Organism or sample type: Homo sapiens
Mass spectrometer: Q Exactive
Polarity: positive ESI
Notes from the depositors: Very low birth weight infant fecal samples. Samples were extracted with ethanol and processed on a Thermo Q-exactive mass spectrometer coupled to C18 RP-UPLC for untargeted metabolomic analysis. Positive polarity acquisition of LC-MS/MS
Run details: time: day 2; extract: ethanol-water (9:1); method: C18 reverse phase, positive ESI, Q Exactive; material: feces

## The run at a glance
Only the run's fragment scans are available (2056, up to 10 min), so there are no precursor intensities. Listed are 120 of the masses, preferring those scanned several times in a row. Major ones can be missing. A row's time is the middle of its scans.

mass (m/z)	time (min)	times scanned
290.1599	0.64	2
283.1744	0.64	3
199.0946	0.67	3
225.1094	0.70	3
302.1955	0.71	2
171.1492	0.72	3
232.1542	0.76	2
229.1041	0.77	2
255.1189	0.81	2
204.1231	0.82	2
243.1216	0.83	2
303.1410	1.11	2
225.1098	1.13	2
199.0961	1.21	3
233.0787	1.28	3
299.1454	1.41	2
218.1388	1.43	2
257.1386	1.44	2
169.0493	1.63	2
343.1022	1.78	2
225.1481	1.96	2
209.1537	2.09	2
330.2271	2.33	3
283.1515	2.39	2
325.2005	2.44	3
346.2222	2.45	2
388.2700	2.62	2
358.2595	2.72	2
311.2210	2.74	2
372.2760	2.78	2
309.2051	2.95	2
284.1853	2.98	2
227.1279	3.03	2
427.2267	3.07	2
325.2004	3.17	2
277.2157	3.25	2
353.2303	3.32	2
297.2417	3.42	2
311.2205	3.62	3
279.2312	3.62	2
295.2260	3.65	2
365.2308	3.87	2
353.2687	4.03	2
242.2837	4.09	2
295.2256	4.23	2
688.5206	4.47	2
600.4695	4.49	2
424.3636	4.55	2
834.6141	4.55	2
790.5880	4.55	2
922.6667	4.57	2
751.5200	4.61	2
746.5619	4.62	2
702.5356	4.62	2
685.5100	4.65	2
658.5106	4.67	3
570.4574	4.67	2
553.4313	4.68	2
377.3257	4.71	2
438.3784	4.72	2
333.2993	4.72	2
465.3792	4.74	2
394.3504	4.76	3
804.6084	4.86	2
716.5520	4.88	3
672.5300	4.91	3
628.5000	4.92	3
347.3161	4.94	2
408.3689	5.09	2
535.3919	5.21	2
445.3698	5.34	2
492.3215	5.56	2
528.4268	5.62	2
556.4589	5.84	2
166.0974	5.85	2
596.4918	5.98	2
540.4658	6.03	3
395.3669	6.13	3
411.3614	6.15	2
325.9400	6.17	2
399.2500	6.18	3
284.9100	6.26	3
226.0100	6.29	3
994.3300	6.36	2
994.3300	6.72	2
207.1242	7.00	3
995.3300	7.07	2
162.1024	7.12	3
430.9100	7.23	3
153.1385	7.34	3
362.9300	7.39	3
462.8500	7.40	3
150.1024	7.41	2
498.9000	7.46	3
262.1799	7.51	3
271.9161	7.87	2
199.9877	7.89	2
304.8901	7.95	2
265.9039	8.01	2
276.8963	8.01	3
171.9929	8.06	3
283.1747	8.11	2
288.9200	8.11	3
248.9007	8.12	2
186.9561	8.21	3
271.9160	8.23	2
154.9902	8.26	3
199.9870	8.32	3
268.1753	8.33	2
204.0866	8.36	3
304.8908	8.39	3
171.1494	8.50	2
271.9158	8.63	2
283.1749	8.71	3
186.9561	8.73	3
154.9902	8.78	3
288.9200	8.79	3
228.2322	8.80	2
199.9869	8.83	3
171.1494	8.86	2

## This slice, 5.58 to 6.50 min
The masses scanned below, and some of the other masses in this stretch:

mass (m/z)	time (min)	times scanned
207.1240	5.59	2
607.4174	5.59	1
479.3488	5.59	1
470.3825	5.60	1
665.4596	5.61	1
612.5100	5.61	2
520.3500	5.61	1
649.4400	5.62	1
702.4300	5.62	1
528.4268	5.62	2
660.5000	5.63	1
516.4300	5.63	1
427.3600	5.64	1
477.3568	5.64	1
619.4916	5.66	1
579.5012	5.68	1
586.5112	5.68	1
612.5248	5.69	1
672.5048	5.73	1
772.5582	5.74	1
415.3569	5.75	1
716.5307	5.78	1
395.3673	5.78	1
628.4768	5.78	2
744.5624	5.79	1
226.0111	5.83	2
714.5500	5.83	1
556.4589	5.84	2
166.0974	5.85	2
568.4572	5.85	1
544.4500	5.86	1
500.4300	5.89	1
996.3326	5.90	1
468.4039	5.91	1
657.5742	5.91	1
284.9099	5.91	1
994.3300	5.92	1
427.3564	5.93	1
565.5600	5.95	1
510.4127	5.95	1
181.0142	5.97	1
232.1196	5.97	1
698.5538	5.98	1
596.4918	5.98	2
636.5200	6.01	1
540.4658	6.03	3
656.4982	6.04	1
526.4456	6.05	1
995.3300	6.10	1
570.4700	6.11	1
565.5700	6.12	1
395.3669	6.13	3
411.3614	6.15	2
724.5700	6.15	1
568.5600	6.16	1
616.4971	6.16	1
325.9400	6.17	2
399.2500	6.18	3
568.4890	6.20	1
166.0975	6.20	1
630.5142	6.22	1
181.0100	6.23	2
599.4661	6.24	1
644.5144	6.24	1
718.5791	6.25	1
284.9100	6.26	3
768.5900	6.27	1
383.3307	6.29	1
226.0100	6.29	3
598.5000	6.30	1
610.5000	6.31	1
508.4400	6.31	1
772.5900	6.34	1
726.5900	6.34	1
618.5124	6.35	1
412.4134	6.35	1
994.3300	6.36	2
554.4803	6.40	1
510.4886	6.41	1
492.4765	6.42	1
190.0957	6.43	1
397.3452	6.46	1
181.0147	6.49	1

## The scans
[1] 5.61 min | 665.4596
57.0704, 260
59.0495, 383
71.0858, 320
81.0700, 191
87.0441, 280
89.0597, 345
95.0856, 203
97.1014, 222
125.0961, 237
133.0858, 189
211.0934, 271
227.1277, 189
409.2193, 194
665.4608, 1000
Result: Ion formula probably C36H66NaO9+.
Peaks: 57.0704 = C4H9+; 59.0495 = C3H7O+; 71.0858 = C5H11+; 81.0700 = C6H9+; 87.0441 = C4H7O2+; 95.0856 = C7H11+; 97.1014 = C7H13+; 125.0961 = C8H13O+; 211.0934 = C9H16NaO4+; 227.1277 = C12H19O4+; 409.2193 = C20H34NaO7+; 665.4608 = C36H66NaO9+ (precursor)

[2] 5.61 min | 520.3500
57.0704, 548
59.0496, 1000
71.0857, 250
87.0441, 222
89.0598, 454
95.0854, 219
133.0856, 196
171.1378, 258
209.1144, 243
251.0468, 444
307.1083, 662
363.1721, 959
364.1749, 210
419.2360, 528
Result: C30H51NO4P+; most likely C30H47O4P as [M+NH4]+. No structure assigned.
Peaks: 57.0704 = C4H9+; 59.0496 = C3H7O+; 71.0857 = C5H11+; 95.0854 = C7H11+; 251.0468 = C12H12O4P+; 307.1083 = C16H20O4P+; 363.1721 = C20H28O4P+; 419.2360 = C24H36O4P+
Candidates for C30H47O4P [M+NH4]+, with the chance of each: bis(2,4-ditert-butylphenyl) ethyl phosphate, CCOP(=O)(Oc1ccc(C(C)(C)C)cc1C(C)(C)C)Oc1ccc(C(C)(C)C)cc1C(C)(C)C 45%; something else 55%

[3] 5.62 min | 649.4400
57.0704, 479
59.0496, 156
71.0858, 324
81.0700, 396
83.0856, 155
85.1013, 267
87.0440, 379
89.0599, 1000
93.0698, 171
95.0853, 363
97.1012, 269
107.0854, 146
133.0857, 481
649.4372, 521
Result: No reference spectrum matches. No confident formula. Fragments with one fitting formula: 107.0854 C8H11+, 97.1012 C7H13+, 95.0853 C7H11+, 93.0698 C7H9+, 89.0599 C4H9O2+, 87.0440 C4H7O2+, 85.1013 C6H13+, 83.0856 C6H11+, 81.0700 C6H9+, 71.0858 C5H11+, 59.0496 C3H7O+, 57.0704 C4H9+. Commonly read as 89.0599 (polyethylene glycol unit), though other structures fit.

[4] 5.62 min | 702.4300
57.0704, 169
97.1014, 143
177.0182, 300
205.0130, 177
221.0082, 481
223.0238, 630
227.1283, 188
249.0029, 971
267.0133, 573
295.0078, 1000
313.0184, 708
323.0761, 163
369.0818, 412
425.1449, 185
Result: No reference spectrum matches. No confident formula. Fragments with one fitting formula: 97.1014 C7H13+, 57.0704 C4H9+.

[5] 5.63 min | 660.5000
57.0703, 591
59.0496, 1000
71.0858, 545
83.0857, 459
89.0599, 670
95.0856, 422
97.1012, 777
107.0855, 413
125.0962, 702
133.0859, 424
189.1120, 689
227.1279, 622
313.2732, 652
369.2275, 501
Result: Ion formula probably C36H70NO9+.
Peaks: 57.0703 = C4H9+; 59.0496 = C3H7O+; 71.0858 = C5H11+; 83.0857 = C6H11+; 95.0856 = C7H11+; 97.1012 = C7H13+; 107.0855 = C8H11+; 125.0962 = C8H13O+; 189.1120 = C9H17O4+; 227.1279 = C12H19O4+; 313.2732 = C19H37O3+

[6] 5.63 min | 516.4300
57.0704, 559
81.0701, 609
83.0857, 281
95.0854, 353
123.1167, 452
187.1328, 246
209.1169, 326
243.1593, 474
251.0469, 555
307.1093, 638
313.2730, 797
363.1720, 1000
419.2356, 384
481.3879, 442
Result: Composition C29H58NO6+; not identified further. Class: Glycerolipids.
Peaks: 57.0704 = C4H9+; 81.0701 = C6H9+; 83.0857 = C6H11+; 95.0854 = C7H11+; 123.1167 = C9H15+; 187.1328 = C10H19O3+; 209.1169 = C12H17O3+; 243.1593 = C13H23O4+; 313.2730 = C19H37O3+; 481.3879 = C29H53O5+

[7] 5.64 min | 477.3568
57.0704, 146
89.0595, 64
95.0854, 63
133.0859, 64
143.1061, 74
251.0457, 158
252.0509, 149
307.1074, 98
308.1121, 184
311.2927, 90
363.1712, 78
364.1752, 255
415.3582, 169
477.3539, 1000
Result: Ion formula probably C27H50NaO5+. A better scan would help confirm this.

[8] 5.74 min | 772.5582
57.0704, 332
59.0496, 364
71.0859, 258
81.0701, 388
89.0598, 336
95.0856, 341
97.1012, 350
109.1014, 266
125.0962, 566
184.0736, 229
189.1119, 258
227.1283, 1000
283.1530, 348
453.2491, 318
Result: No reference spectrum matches. No confident formula. Fragments with one fitting formula: 109.1014 C8H13+, 97.1012 C7H13+, 95.0856 C7H11+, 89.0598 C4H9O2+, 81.0701 C6H9+, 71.0859 C5H11+, 59.0496 C3H7O+, 57.0704 C4H9+. Commonly read as 89.0598 (polyethylene glycol unit), though other structures fit.

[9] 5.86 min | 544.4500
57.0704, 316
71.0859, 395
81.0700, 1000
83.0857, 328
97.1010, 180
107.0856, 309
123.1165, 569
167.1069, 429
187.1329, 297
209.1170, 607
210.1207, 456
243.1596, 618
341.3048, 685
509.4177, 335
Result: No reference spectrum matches. No confident formula. Fragments with one fitting formula: 123.1165 C9H15+, 107.0856 C8H11+, 97.1010 C7H13+, 83.0857 C6H11+, 81.0700 C6H9+, 71.0859 C5H11+, 57.0704 C4H9+.

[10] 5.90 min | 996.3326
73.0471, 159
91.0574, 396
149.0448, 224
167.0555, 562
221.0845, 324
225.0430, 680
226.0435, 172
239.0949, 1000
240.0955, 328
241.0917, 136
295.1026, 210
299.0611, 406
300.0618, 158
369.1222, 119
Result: Likely siloxane background ion.

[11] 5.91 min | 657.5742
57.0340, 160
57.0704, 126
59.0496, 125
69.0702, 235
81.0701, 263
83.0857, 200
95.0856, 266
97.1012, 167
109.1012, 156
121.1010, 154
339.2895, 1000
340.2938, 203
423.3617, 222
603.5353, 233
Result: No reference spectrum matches. No confident formula. Fragments with one fitting formula: 121.1010 C9H13+, 109.1012 C8H13+, 97.1012 C7H13+, 95.0856 C7H11+, 83.0857 C6H11+, 81.0701 C6H9+, 69.0702 C5H9+, 59.0496 C3H7O+, 57.0704 C4H9+, 57.0340 C3H5O+.

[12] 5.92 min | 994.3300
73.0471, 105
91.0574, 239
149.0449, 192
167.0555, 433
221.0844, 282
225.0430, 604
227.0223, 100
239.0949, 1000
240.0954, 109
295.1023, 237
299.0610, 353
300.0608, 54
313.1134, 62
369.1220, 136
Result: Likely siloxane background ion.

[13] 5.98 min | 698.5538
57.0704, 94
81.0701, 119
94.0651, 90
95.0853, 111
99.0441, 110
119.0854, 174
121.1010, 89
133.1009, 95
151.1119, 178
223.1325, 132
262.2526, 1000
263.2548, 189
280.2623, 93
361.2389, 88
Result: A weak lead: HexCer 34:2;O2, C40H75NO8, [M+H]+.
Peaks: 57.0704 = C4H9+; 81.0701 = C6H9+; 94.0651 = C6H8N+; 95.0853 = C7H11+; 99.0441 = C5H7O2+; 119.0854 = C9H11+; 121.1010 = C9H13+; 133.1009 = C10H13+; 151.1119 = C10H15O+; 223.1325 = C13H19O3+; 262.2526 = C18H32N+; 280.2623 = C18H34NO+; 361.2389 = C22H33O4+

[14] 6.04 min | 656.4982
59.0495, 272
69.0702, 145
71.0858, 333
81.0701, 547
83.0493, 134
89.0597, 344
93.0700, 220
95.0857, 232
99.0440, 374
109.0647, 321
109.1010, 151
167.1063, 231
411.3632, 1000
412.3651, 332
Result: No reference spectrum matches. No confident formula. Fragments with one fitting formula: 109.1010 C8H13+, 95.0857 C7H11+, 93.0700 C7H9+, 89.0597 C4H9O2+, 81.0701 C6H9+, 71.0858 C5H11+, 69.0702 C5H9+, 59.0495 C3H7O+. Commonly read as 89.0597 (polyethylene glycol unit), though other structures fit.

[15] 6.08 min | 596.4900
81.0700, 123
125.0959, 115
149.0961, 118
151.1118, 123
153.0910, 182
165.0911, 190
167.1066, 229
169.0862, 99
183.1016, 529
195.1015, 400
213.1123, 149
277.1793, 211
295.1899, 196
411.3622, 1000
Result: C35H66NO6+; most likely C35H62O6 as [M+NH4]+. No structure assigned. A better scan would help confirm this.
Peaks: 81.0700 = C6H9+; 125.0959 = C8H13O+; 149.0961 = C10H13O+; 151.1118 = C10H15O+; 153.0910 = C9H13O2+; 165.0911 = C10H13O2+; 167.1066 = C10H15O2+; 169.0862 = C9H13O3+; 183.1016 = C10H15O3+; 195.1015 = C11H15O3+; 213.1123 = C11H17O4+; 277.1793 = C17H25O3+; 295.1899 = C17H27O4+

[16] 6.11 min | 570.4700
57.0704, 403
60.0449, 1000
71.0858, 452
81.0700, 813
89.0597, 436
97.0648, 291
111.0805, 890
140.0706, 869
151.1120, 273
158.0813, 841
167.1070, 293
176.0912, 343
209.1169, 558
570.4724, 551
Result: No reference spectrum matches. Ranked ion formulas (unconfirmed): C33H64NO6+, score 0.87. Top candidate: [M+H]+ of C33H63NO6. Under C33H64NO6+: fragment formulas: 209.1169 C12H17O3+, 176.0912 C7H14NO4+, 167.1070 C10H15O2+, 158.0813 C7H12NO3+, 151.1120 C10H15O+, 140.0706 C7H10NO2+, 111.0805 C7H11O+, 97.0648 C6H9O+, 81.0700 C6H9+, 71.0858 C5H11+, 60.0449 C2H6NO+, 57.0704 C4H9+.

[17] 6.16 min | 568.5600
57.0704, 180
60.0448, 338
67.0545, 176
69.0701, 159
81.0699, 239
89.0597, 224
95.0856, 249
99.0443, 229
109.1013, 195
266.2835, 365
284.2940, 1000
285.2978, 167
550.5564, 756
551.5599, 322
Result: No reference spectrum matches. No confident formula. Fragments with one fitting formula: 109.1013 C8H13+, 99.0443 C5H7O2+, 95.0856 C7H11+, 89.0597 C4H9O2+, 81.0699 C6H9+, 69.0701 C5H9+, 67.0545 C5H7+, 60.0448 C2H6NO+, 57.0704 C4H9+. Commonly read as 89.0597 (polyethylene glycol unit), though other structures fit.

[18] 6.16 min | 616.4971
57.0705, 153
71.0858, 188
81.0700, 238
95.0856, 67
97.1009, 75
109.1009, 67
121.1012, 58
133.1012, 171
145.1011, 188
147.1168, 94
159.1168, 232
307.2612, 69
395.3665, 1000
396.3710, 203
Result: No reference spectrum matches. No confident formula. Fragments with one fitting formula: 159.1168 C12H15+, 147.1168 C11H15+, 145.1011 C11H13+, 133.1012 C10H13+, 121.1012 C9H13+, 109.1009 C8H13+, 97.1009 C7H13+, 95.0856 C7H11+, 81.0700 C6H9+, 71.0858 C5H11+, 57.0705 C4H9+.

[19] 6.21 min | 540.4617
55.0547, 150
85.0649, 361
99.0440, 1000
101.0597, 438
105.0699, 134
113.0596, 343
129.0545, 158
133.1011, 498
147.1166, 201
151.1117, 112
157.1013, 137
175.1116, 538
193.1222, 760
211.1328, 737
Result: Ion formula probably C32H62NO5+.
Peaks: 55.0547 = C4H7+; 85.0649 = C5H9O+; 99.0440 = C5H7O2+; 101.0597 = C5H9O2+; 105.0699 = C8H9+; 113.0596 = C6H9O2+; 129.0545 = C6H9O3+; 133.1011 = C10H13+; 147.1166 = C11H15+; 151.1117 = C10H15O+; 157.1013 = C12H13+; 175.1116 = C12H15O+; 193.1222 = C12H17O2+; 211.1328 = C12H19O3+

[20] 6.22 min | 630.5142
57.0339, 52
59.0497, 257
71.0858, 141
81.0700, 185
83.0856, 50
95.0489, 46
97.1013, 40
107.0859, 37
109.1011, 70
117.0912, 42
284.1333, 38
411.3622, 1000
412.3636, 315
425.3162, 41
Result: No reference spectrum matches. No confident formula. Fragments with one fitting formula: 109.1011 C8H13+, 83.0856 C6H11+, 81.0700 C6H9+, 71.0858 C5H11+, 59.0497 C3H7O+, 57.0339 C3H5O+.

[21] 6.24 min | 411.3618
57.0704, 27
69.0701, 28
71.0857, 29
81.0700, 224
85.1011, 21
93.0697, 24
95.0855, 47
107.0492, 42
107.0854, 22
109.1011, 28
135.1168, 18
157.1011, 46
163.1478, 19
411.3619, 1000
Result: C29H47O+; most likely C29H46O as [M+H]+. No structure assigned. Class: Steroids and steroid derivatives.
Peaks: 57.0704 = C4H9+; 69.0701 = C5H9+; 71.0857 = C5H11+; 81.0700 = C6H9+; 85.1011 = C6H13+; 93.0697 = C7H9+; 95.0855 = C7H11+; 107.0492 = C7H7O+; 107.0854 = C8H11+; 109.1011 = C8H13+; 135.1168 = C10H15+; 157.1011 = C12H13+; 163.1478 = C12H19+; 411.3619 = C29H47O+ (precursor)
Candidates, with the chance of each: Stigmasta-3,5-dien-7-one, CCC(CCC(C)C1CCC2C3C(=O)C=C4C=CCCC4(C)C3CCC12C)C(C)C as [M+H]+ 32%; CCC(CCC(C)C1CCC2C3C(=O)C=C4CC(O)CCC4(C)C3CCC12C)C(C)C as [M+H-H2O]+ 6%; Stigmasta-4,6-dien-3-one, CCC(CCC(C)C1CCC2C3C=CC4=CC(=O)CCC4(C)C3CCC12C)C(C)C as [M+H]+ 4%; something else 58%

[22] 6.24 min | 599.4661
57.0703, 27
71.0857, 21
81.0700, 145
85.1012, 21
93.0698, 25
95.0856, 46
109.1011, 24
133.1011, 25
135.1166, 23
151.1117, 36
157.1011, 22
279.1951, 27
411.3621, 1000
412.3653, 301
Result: C38H63O5+; most likely C38H62O5 as [M+H]+. No structure assigned.
Peaks: 81.0700 = C6H9+; 95.0856 = C7H11+; 411.3621 = C29H47O+
Candidates for C38H62O5 [M+H]+, with the chance of each: CCC(CCC(C)C1CCC2C3C(=O)C=C4CC(OC(=O)CCCCCCCC(=O)O)CCC4(C)C3CCC12C)C(C)C (in silico) 13%; CCCCCCCCCCCCC=CC12C(=O)OC3(C)OC4(C)OC(=O)C(=CC1CCCCCCCCCCCC)C4C32 6%; something else 81%

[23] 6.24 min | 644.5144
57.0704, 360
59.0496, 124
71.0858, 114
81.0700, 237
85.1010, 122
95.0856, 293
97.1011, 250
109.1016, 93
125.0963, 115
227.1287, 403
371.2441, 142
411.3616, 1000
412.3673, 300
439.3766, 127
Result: Ion formula probably C40H67N3NaO2+.
Peaks: 57.0704 = C4H9+; 59.0496 = C3H7O+; 71.0858 = C5H11+; 81.0700 = C6H9+; 85.1010 = C6H13+; 95.0856 = C7H11+; 97.1011 = C7H13+; 109.1016 = C8H13+; 125.0963 = C8H13O+; 227.1287 = C13H18NNaO+•; 371.2441 = C24H32N2Na+; 439.3766 = C28H50NNaO+•

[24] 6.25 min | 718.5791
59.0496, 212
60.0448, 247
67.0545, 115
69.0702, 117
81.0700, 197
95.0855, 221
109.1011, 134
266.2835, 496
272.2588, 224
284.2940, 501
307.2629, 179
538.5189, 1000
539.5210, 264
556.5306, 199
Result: A weak lead: HexCer 34:0;O3, C40H79NO9, [M+H]+.
Peaks: 59.0496 = C3H7O+; 60.0448 = C2H6NO+; 67.0545 = C5H7+; 69.0702 = C5H9+; 81.0700 = C6H9+; 95.0855 = C7H11+; 109.1011 = C8H13+; 266.2835 = C18H36N+; 272.2588 = C16H34NO2+; 284.2940 = C18H38NO+; 307.2629 = C20H35O2+; 538.5189 = C34H68NO3+; 556.5306 = C34H70NO4+

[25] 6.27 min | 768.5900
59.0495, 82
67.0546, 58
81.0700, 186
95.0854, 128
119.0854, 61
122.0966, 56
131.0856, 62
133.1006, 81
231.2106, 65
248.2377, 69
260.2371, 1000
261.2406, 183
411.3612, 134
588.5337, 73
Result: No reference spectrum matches. No confident formula. Fragments with one fitting formula: 133.1006 C10H13+, 131.0856 C10H11+, 122.0966 C8H12N+, 119.0854 C9H11+, 95.0854 C7H11+, 81.0700 C6H9+, 67.0546 C5H7+, 59.0495 C3H7O+.

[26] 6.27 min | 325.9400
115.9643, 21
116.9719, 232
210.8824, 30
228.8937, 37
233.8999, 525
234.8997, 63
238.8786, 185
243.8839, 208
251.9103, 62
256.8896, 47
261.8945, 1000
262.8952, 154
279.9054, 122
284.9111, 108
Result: Likely inorganic or metal-containing ion.

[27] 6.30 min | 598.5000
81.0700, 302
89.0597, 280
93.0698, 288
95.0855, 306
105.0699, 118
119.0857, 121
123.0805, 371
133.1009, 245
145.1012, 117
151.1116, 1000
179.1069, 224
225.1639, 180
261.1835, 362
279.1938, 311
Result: C35H68NO6+; most likely C35H64O6 as [M+NH4]+. No structure assigned.
Peaks: 81.0700 = C6H9+; 93.0698 = C7H9+; 95.0855 = C7H11+; 105.0699 = C8H9+; 119.0857 = C9H11+; 123.0805 = C8H11O+; 133.1009 = C10H13+; 145.1012 = C11H13+; 151.1116 = C10H15O+; 179.1069 = C11H15O2+; 225.1639 = C17H21+; 261.1835 = C17H25O2+; 279.1938 = C17H27O3+

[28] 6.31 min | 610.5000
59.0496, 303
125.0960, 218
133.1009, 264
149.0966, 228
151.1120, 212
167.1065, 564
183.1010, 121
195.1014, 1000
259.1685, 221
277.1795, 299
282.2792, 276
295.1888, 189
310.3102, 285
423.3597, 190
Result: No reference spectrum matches. Ranked ion formulas (unconfirmed): C36H68NO6+, score 0.34. Fragments with one fitting formula: 151.1120 C10H15O+, 149.0966 C10H13O+, 133.1009 C10H13+, 59.0496 C3H7O+.

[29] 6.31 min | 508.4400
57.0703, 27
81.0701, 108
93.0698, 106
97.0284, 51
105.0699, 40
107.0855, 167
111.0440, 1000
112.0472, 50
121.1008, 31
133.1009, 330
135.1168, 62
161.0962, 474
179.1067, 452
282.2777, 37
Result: C31H58NO4+; most likely C31H54O4 as [M+NH4]+. No structure assigned.
Peaks: 81.0701 = C6H9+; 93.0698 = C7H9+; 97.0284 = C5H5O2+; 107.0855 = C8H11+; 111.0440 = C6H7O2+; 133.1009 = C10H13+; 135.1168 = C10H15+; 161.0962 = C11H13O+; 179.1067 = C11H15O2+

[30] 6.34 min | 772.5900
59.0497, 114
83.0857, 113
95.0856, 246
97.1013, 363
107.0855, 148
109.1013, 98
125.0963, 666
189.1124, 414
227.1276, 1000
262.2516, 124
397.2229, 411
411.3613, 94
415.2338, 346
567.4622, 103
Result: Ion formula probably C43H82NO10+.
Peaks: 59.0497 = C3H7O+; 83.0857 = C6H11+; 95.0856 = C7H11+; 97.1013 = C7H13+; 107.0855 = C8H11+; 109.1013 = C8H13+; 125.0963 = C8H13O+; 189.1124 = C9H17O4+; 227.1276 = C12H19O4+; 262.2516 = C18H32N+; 397.2229 = C21H33O7+; 411.3613 = C29H47O+; 415.2338 = C21H35O8+; 567.4622 = C34H63O6+

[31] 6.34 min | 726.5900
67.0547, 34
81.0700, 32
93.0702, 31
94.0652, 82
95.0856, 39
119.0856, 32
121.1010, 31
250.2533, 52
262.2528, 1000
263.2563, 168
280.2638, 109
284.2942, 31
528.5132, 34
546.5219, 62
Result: A weak lead: HexCer 36:2;O2, C42H79NO8, [M+H]+.
Peaks: 94.0652 = C6H8N+; 250.2533 = C17H32N+; 262.2528 = C18H32N+; 280.2638 = C18H34NO+; 546.5219 = C36H68NO2+

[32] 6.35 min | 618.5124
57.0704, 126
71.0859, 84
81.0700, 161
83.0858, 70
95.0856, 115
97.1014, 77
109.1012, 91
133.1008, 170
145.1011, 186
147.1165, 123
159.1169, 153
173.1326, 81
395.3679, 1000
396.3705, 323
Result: C38H68NO5+; most likely C38H64O5 as [M+NH4]+. No structure assigned.
Peaks: 57.0704 = C4H9+; 71.0859 = C5H11+; 81.0700 = C6H9+; 83.0858 = C6H11+; 95.0856 = C7H11+; 97.1014 = C7H13+; 109.1012 = C8H13+; 133.1008 = C10H13+; 145.1011 = C11H13+; 147.1165 = C11H15+; 159.1169 = C12H15+; 173.1326 = C13H17+; 395.3679 = C29H47+

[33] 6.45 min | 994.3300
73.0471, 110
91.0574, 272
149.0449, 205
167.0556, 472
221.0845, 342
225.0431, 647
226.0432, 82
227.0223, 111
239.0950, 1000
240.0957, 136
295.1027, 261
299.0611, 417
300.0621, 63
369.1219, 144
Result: Likely siloxane background ion.

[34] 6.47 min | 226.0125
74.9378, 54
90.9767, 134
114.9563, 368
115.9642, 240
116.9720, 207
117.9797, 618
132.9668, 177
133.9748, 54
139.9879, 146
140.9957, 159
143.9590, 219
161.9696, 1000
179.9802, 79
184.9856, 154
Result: Likely inorganic or metal-containing ion.

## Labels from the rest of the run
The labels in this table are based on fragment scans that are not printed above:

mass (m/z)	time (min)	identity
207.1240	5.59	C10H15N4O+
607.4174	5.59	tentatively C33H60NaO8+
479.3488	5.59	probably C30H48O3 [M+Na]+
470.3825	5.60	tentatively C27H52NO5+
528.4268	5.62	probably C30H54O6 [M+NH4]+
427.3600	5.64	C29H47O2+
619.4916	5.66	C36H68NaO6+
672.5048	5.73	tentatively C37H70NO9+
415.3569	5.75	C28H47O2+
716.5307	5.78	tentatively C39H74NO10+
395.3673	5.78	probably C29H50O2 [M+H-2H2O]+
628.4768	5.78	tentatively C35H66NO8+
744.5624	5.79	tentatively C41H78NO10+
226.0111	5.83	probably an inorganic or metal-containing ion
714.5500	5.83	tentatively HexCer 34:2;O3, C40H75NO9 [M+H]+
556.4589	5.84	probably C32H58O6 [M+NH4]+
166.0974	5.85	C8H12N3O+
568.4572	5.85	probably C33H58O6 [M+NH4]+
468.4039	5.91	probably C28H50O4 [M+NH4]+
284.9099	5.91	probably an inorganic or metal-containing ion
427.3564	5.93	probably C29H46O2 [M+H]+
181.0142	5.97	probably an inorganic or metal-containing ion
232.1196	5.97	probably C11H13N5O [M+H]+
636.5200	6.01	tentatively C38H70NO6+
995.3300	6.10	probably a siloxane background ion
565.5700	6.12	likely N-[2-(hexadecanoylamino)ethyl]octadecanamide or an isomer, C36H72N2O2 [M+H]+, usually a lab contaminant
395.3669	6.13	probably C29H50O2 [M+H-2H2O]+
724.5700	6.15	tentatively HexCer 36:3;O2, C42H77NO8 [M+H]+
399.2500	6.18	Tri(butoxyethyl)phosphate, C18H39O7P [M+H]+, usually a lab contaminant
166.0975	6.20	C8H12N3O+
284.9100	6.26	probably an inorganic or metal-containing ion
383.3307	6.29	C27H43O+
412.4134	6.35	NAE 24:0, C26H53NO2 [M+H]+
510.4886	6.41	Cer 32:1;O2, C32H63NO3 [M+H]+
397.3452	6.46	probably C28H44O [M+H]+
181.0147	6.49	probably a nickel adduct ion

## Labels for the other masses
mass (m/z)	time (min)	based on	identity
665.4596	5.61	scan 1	tentatively C36H66NaO9+
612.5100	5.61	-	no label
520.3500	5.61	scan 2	probably C30H47O4P [M+NH4]+
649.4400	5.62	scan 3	no label
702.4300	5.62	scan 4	no label
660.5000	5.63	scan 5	tentatively C36H70NO9+
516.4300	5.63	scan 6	C29H58NO6+
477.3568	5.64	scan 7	tentatively C27H50NaO5+
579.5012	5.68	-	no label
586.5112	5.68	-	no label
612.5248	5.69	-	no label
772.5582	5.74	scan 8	no label
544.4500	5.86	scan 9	no label
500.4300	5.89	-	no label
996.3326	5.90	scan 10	probably a siloxane background ion
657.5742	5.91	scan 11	no label
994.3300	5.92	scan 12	probably a siloxane background ion
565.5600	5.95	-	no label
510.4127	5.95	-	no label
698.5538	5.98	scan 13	tentatively HexCer 34:2;O2, C40H75NO8 [M+H]+
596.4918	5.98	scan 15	probably C35H62O6 [M+NH4]+
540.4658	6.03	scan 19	tentatively C32H62NO5+
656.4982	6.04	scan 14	no label
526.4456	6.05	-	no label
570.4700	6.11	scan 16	no label
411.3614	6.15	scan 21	probably C29H46O [M+H]+
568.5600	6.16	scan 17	no label
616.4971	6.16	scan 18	no label
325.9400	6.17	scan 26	probably an inorganic or metal-containing ion
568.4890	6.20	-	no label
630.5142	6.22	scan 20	no label
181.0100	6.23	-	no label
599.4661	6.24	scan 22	probably C38H62O5 [M+H]+
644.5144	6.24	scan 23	tentatively C40H67N3NaO2+
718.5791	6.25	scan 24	tentatively HexCer 34:0;O3, C40H79NO9 [M+H]+
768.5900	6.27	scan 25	no label
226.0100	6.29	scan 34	probably an inorganic or metal-containing ion
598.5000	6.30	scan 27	probably C35H64O6 [M+NH4]+
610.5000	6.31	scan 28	no label
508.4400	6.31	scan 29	probably C31H54O4 [M+NH4]+
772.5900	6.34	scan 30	tentatively C43H82NO10+
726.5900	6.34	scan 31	tentatively HexCer 36:2;O2, C42H79NO8 [M+H]+
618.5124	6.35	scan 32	probably C38H64O5 [M+NH4]+
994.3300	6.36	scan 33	probably a siloxane background ion
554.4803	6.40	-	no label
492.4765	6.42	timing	probably [M+H-H2O]+ of the molecule that gives 510.4886 (Cer 32:1;O2)
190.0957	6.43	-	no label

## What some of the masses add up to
- At 6.41 min, 2 masses probably come from one molecule, Cer 32:1;O2 (C32H63NO3): 510.4886 [M+H]+ and 492.4765 [M+H-H2O]+.